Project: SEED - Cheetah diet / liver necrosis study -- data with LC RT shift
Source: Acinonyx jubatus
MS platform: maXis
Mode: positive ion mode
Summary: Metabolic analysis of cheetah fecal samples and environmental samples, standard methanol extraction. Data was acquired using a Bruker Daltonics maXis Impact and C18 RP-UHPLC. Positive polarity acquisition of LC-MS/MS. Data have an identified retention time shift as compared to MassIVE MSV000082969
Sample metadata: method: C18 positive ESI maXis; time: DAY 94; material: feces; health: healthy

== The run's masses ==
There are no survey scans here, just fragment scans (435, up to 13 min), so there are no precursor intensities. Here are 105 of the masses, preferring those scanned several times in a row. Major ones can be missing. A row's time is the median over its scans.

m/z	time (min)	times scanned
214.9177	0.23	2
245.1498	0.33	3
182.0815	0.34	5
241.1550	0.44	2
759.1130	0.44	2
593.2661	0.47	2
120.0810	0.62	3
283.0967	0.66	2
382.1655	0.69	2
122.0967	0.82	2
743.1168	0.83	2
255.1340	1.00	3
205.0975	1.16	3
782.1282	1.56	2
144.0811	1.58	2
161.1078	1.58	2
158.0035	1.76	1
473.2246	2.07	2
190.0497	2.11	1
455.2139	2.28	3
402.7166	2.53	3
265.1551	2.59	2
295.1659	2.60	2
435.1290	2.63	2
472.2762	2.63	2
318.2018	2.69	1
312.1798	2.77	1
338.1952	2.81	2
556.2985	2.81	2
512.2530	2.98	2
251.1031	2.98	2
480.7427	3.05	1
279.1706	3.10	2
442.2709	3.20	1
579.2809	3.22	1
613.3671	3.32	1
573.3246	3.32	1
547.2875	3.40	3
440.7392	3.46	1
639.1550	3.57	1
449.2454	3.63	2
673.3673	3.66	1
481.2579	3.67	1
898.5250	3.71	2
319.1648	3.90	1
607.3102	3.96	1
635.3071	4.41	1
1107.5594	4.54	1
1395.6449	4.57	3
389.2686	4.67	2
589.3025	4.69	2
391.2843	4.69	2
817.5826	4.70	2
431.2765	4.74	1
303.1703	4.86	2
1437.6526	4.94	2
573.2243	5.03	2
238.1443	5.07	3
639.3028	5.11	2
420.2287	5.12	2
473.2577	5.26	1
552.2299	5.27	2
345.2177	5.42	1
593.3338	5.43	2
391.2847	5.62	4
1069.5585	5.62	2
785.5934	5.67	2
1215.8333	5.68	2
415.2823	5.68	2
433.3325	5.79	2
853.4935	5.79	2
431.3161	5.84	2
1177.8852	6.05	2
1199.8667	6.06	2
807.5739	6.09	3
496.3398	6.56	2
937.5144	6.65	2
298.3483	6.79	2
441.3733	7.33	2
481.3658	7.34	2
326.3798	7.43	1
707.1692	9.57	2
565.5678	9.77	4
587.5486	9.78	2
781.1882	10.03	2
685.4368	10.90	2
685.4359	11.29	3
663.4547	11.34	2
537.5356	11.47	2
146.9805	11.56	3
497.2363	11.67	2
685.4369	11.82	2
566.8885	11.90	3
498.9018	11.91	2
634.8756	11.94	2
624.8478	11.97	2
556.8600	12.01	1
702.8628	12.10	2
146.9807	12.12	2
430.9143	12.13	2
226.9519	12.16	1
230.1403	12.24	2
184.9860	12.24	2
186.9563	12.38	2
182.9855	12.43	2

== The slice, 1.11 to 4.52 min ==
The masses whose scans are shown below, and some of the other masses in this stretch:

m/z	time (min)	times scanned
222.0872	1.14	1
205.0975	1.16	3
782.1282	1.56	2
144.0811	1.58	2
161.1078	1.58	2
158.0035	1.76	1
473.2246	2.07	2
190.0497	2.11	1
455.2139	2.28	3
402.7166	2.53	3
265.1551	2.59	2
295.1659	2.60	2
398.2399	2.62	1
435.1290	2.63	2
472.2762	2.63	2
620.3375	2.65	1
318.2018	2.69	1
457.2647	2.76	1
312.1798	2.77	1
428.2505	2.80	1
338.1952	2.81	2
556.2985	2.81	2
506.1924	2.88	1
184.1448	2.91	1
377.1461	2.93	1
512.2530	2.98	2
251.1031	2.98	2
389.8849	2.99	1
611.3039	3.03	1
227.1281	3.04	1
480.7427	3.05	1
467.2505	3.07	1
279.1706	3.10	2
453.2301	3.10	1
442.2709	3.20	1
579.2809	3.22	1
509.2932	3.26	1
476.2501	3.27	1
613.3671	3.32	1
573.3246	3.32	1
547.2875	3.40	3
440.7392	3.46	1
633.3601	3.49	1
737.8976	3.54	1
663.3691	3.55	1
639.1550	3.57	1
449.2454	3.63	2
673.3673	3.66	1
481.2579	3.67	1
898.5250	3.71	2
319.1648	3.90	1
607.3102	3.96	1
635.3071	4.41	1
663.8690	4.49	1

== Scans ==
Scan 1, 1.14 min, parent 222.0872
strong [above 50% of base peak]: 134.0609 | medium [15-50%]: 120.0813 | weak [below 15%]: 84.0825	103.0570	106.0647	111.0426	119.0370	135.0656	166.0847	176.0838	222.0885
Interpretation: Fragments: 134.0609 C8H8NO+, 120.0813 C8H10N+, 106.0647 C7H8N+. Ion formula probably C10H12N3O3+.

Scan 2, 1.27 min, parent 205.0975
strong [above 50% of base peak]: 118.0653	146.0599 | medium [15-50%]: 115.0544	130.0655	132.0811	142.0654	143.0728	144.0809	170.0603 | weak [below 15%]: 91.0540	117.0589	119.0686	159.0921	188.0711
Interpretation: Assigned ions: 146.0599 C9H8NO+, 144.0809 C10H10N+, 118.0653 C8H8N+. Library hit: Tryptophan; C11H12N2O2; [M+H]+; NC(Cc1c[nH]c2ccccc12)C(=O)O. Regioisomers cannot be ruled out by MS2. Compound class: Organoheterocyclic compounds > Indoles and derivatives.

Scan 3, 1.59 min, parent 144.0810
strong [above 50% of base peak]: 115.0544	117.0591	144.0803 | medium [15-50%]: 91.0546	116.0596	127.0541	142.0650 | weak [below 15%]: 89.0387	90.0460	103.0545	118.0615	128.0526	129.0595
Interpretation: Ion formula C10H10N+; adduct and structure open. Class: Indoles and derivatives.

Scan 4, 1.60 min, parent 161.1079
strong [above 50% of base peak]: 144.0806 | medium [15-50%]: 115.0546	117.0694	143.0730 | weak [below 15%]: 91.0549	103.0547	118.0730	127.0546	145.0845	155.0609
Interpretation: Losses from the precursor: NH3 to 144.0806. Fragment formulas: 144.0806 C10H10N+, 117.0694 C9H9+, 115.0546 C9H7+, 103.0547 C8H7+. Likely Tryptamine, NCCc1c[nH]c2ccccc12 (C10H12N2, [M+H]+). Class: Indoles and derivatives.
Candidates for C10H12N2 [M+H]+, with the chance of each:
0.83 Tryptamine, NCCc1c[nH]c2ccccc12
0.17 something else

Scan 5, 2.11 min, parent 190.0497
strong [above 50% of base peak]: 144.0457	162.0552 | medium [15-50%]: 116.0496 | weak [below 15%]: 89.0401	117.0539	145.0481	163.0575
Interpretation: Assigned ions: 162.0552 C9H8NO2+, 116.0496 C8H6N+. [M+H]+ of Kynurenic acid (C10H7NO3); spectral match. O=C(O)c1cc(O)c2ccccc2n1 The isomer 1-oxo-1,2-dihydroisoquinoline-3-carboxylic acid (O=C(O)c1cc2ccccc2c(=O)[nH]1) fits about as well. Belongs to Organoheterocyclic compounds / Quinolines and derivatives.

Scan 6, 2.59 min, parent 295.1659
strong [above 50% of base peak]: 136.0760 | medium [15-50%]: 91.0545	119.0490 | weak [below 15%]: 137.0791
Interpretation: H-Tyr-Leu-OH, CC(C)CC(NC(=O)C(N)Cc1ccc(O)cc1)C(=O)O or a close isomer (C15H22N2O4, [M+H]+). Class: Carboxylic acids and derivatives.
Candidates for C15H22N2O4 [M+H]+, with the chance of each:
0.41 H-Tyr-Leu-OH, CC(C)CC(NC(=O)C(N)Cc1ccc(O)cc1)C(=O)O
0.09 H-Tyr-Ile-OH, CCC(C)C(NC(=O)C(N)Cc1ccc(O)cc1)C(=O)O
0.50 something else

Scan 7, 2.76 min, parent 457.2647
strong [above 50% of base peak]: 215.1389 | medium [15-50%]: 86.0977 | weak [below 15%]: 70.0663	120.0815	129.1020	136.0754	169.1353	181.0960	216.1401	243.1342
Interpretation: Ion formula C21H37N4O7+; adduct and structure open. Class: Polypeptides.

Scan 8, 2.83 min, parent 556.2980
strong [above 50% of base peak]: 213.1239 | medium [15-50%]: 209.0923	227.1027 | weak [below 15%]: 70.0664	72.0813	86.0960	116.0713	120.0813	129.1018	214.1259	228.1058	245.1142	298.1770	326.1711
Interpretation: Assigned ions: 227.1027 C10H15N2O4+, 213.1239 C10H17N2O3+, 209.0923 C10H13N2O3+, 116.0713 C5H10NO2+. C25H42N5O9+; most likely C25H41N5O9 as [M+H]+. No structure assigned.
Candidates for C25H41N5O9 [M+H]+, with the chance of each:
0.21 CC(=O)NC(C(=O)NC(C(=O)NC(C(=O)N1CCCC1C(=O)N1CCCC1C(=O)O)C(C)C)C(C)O)C(C)O (in silico)
0.79 something else

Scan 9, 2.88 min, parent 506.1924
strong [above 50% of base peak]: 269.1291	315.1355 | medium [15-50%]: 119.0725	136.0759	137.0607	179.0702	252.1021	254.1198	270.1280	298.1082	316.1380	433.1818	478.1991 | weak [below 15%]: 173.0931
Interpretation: Fragments: 315.1355 C17H19N2O4+, 298.1082 C17H16NO4+, 269.1291 C16H17N2O2+, 179.0702 C10H11O3+, 137.0607 C8H9O2+, 136.0759 C8H10NO+. C27H28N3O7+; most likely C27H27N3O7 as [M+H]+. No structure assigned.
Candidates for C27H27N3O7 [M+H]+, with the chance of each:
0.10 NC1Cc2ccc(O)c(c2)Oc2ccc(cc2)CC(C(=O)O)NC(=O)C(Cc2ccc(O)cc2)NC1=O (in silico)
0.03 NC1Cc2ccc(cc2)Oc2cc(ccc2O)CC(C(=O)O)N=C(O)C(Cc2ccc(O)cc2)N=C1O (in silico)
0.87 something else

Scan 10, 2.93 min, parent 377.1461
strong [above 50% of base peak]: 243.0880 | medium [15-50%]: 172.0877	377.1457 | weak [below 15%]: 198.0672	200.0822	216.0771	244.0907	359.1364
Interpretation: [M+H]+, C17H20N4O6, Cc1cc2nc3c(=O)[nH]c(=O)nc-3n(CC(O)C(O)C(O)CO)c2cc1C, Riboflavin [level 2] Regioisomers cannot be ruled out by MS2. (Pteridines and derivatives)

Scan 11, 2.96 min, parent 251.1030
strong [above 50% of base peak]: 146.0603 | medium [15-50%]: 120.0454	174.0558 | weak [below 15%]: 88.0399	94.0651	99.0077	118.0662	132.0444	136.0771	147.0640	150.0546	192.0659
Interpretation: Fragment formulas: 174.0558 C10H8NO2+, 146.0603 C9H8NO+, 120.0454 C7H6NO+, 94.0651 C6H8N+. [M+H]+ of C12H14N2O4; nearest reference CC(=O)NC(CC(=O)c1ccccc1N)C(=O)O, or a close isomer.

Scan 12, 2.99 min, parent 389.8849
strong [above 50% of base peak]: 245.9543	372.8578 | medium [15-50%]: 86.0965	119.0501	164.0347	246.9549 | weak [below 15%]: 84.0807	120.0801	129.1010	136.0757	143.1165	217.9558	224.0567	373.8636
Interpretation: Losses from the precursor: NH3 to 372.8578. Fragments with one fitting formula: 86.0965 C5H12N+, 84.0807 C5H10N+. Commonly read as 86.0965 (leucine or isoleucine immonium), though other structures fit. Formula: undetermined. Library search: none.

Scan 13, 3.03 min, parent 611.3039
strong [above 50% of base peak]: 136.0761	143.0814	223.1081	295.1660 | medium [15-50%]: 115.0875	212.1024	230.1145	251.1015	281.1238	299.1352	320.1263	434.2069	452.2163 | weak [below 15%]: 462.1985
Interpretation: Ion formula C27H43N6O10+; adduct and structure open. Class: Polypeptides.

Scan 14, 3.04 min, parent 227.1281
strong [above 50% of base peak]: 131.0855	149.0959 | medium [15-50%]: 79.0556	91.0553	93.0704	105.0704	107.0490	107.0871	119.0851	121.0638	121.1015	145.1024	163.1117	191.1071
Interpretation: Peaks explained: 149.0959 C10H13O+, 145.1024 C11H13+, 131.0855 C10H11+, 121.1015 C9H13+. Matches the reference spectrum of 12-hydroxyjasmonic acid. Formula C12H18O4, ion [M+H]+, structure O=C(O)CC1CCC(=O)C1CC=CCCO. Regioisomers cannot be ruled out by MS2. Compound class: Fatty Acyls.

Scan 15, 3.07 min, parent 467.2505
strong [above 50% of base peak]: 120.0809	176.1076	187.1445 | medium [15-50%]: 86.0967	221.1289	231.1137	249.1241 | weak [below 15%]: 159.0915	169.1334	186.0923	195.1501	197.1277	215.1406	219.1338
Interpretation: Fragment formulas: 187.1445 C9H19N2O2+, 176.1076 C11H14NO+, 120.0809 C8H10N+. C22H35N4O7+; most likely C22H34N4O7 as [M+H]+. No structure assigned. Class: Polypeptides.
Candidates for C22H34N4O7 [M+H]+, with the chance of each:
0.16 CC(C)CC(NC(=O)C(NC(=O)C(N)Cc1ccccc1)C(C)O)C(=O)NC(CO)C(=O)O (in silico)
0.07 CCC(C)C(NC(=O)C(NC(=O)C(N)Cc1ccccc1)C(C)O)C(=O)NC(CO)C(=O)O (in silico)
0.77 something else

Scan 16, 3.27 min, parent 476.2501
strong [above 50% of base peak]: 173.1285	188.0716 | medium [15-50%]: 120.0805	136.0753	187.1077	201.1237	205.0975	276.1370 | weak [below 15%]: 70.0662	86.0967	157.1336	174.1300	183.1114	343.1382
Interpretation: Fragment formulas: 205.0975 C11H13N2O2+, 188.0716 C11H10NO2+, 173.1285 C8H17N2O2+. C23H34N5O6+; most likely C23H33N5O6 as [M+H]+. No structure assigned. Class: Polypeptides.
Candidates for C23H33N5O6 [M+H]+, with the chance of each:
0.08 CC(C)CC(NC(=O)C(N)CO)C(=O)NC(C)C(=O)NC(Cc1c[nH]c2ccccc12)C(=O)O (in silico)
0.03 CCC(C)C(NC(=O)C(N)CO)C(=O)NC(C)C(=O)NC(Cc1c[nH]c2ccccc12)C(=O)O (in silico)
0.89 something else

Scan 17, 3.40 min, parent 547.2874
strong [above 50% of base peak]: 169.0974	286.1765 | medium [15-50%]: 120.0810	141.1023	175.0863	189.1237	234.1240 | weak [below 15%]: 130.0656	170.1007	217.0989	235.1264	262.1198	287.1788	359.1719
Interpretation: C26H39N6O7+; most likely C26H38N6O7 as [M+H]+. No structure assigned. Class: Polypeptides.
Candidates for C26H38N6O7 [M+H]+, with the chance of each:
0.23 CC(NC(=O)C1CCCN1C(=O)C(Cc1ccccc1)NC(=O)C(N)CC(N)=O)C(=O)NC(C(=O)O)C(C)C (in silico)
0.77 something else

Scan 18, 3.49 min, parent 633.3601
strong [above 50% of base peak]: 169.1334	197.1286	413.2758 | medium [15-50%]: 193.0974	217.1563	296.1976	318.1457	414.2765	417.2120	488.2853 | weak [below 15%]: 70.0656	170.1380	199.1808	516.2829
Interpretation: C31H49N6O8+; most likely C31H48N6O8 as [M+H]+. No structure assigned. Class: Polypeptides.
Candidates for C31H48N6O8 [M+H]+, with the chance of each:
0.20 CC(C)C(NC(=O)C(NC(=O)C(NC(=O)C1CCCN1C(=O)C(Cc1ccc(O)cc1)NC(=O)CN)C(C)C)C(C)C)C(=O)O (in silico)
0.80 something else

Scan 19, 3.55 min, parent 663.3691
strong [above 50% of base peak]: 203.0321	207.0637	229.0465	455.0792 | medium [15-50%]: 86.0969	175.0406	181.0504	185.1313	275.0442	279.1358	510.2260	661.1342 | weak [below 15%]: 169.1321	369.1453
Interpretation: C32H51N6O9+; most likely C32H50N6O9 as [M+H]+. No structure assigned. Class: Polypeptides. This scan alone may not settle the call.

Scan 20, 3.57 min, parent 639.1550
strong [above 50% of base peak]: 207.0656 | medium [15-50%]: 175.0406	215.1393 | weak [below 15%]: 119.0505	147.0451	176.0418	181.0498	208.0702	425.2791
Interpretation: C28H31O17+; most likely C28H30O17 as [M+H]+. No structure assigned. Class: Organooxygen compounds. This scan alone may not settle the call.

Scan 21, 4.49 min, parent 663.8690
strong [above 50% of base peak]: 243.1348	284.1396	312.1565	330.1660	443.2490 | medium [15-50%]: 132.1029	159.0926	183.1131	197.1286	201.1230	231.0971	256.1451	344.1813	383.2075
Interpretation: Fragments with one fitting formula: 159.0926 C10H11N2+, 132.1029 C6H14NO2+. Commonly read as 159.0926 (tryptophan immonium), though other structures fit. Formula: undetermined. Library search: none.

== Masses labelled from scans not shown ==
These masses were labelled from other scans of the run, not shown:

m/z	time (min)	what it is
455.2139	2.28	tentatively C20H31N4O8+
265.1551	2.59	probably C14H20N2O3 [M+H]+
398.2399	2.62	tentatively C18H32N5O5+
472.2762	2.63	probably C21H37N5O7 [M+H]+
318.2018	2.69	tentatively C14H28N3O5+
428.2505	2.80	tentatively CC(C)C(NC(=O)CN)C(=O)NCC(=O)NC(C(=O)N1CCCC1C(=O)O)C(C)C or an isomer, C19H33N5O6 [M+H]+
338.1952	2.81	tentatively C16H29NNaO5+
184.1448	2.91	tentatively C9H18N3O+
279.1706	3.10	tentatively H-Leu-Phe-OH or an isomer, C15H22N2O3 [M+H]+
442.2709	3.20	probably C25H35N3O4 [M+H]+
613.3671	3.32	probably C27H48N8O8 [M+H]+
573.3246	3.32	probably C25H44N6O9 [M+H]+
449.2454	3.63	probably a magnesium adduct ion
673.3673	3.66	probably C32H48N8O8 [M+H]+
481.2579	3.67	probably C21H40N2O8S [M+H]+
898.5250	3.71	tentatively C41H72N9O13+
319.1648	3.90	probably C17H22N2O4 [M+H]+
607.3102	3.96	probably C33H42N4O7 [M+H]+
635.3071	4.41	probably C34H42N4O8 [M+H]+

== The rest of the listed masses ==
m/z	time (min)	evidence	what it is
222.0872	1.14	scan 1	tentatively C10H12N3O3+
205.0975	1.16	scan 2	putatively Tryptophan, C11H12N2O2 [M+H]+
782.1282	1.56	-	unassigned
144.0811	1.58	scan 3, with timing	probably [M+H-NH3]+ of the molecule that gives 161.1078 (likely Tryptamine)
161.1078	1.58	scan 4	likely Tryptamine, C10H12N2 [M+H]+
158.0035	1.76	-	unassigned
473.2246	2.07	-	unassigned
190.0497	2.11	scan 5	putatively Kynurenic acid or an isomer, C10H7NO3 [M+H]+
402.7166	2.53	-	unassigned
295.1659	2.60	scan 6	H-Tyr-Leu-OH or an isomer, C15H22N2O4 [M+H]+
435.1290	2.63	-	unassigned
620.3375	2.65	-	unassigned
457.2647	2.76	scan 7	C21H37N4O7+
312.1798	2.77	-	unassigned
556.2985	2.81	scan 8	probably C25H41N5O9 [M+H]+
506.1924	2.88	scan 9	probably C27H27N3O7 [M+H]+
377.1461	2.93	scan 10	putatively Riboflavin, C17H20N4O6 [M+H]+
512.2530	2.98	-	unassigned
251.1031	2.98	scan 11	tentatively CC(=O)NC(CC(=O)c1ccccc1N)C(=O)O or an isomer, C12H14N2O4 [M+H]+
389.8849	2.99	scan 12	unassigned
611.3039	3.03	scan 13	C27H43N6O10+
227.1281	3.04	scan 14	putatively 12-hydroxyjasmonic acid, C12H18O4 [M+H]+
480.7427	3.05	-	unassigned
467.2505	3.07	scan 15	probably C22H34N4O7 [M+H]+
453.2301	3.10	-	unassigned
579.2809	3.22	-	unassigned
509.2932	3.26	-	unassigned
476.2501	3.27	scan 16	probably C23H33N5O6 [M+H]+
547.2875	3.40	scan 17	probably C26H38N6O7 [M+H]+
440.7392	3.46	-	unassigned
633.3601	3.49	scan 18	probably C31H48N6O8 [M+H]+
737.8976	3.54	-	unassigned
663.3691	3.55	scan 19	probably C32H50N6O9 [M+H]+
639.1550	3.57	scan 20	probably C28H30O17 [M+H]+
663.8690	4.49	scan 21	unassigned

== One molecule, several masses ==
- At 1.58 min, 2 masses probably come from one molecule, likely Tryptamine (C10H12N2): 161.1078 [M+H]+ and 144.0811 [M+H-NH3]+.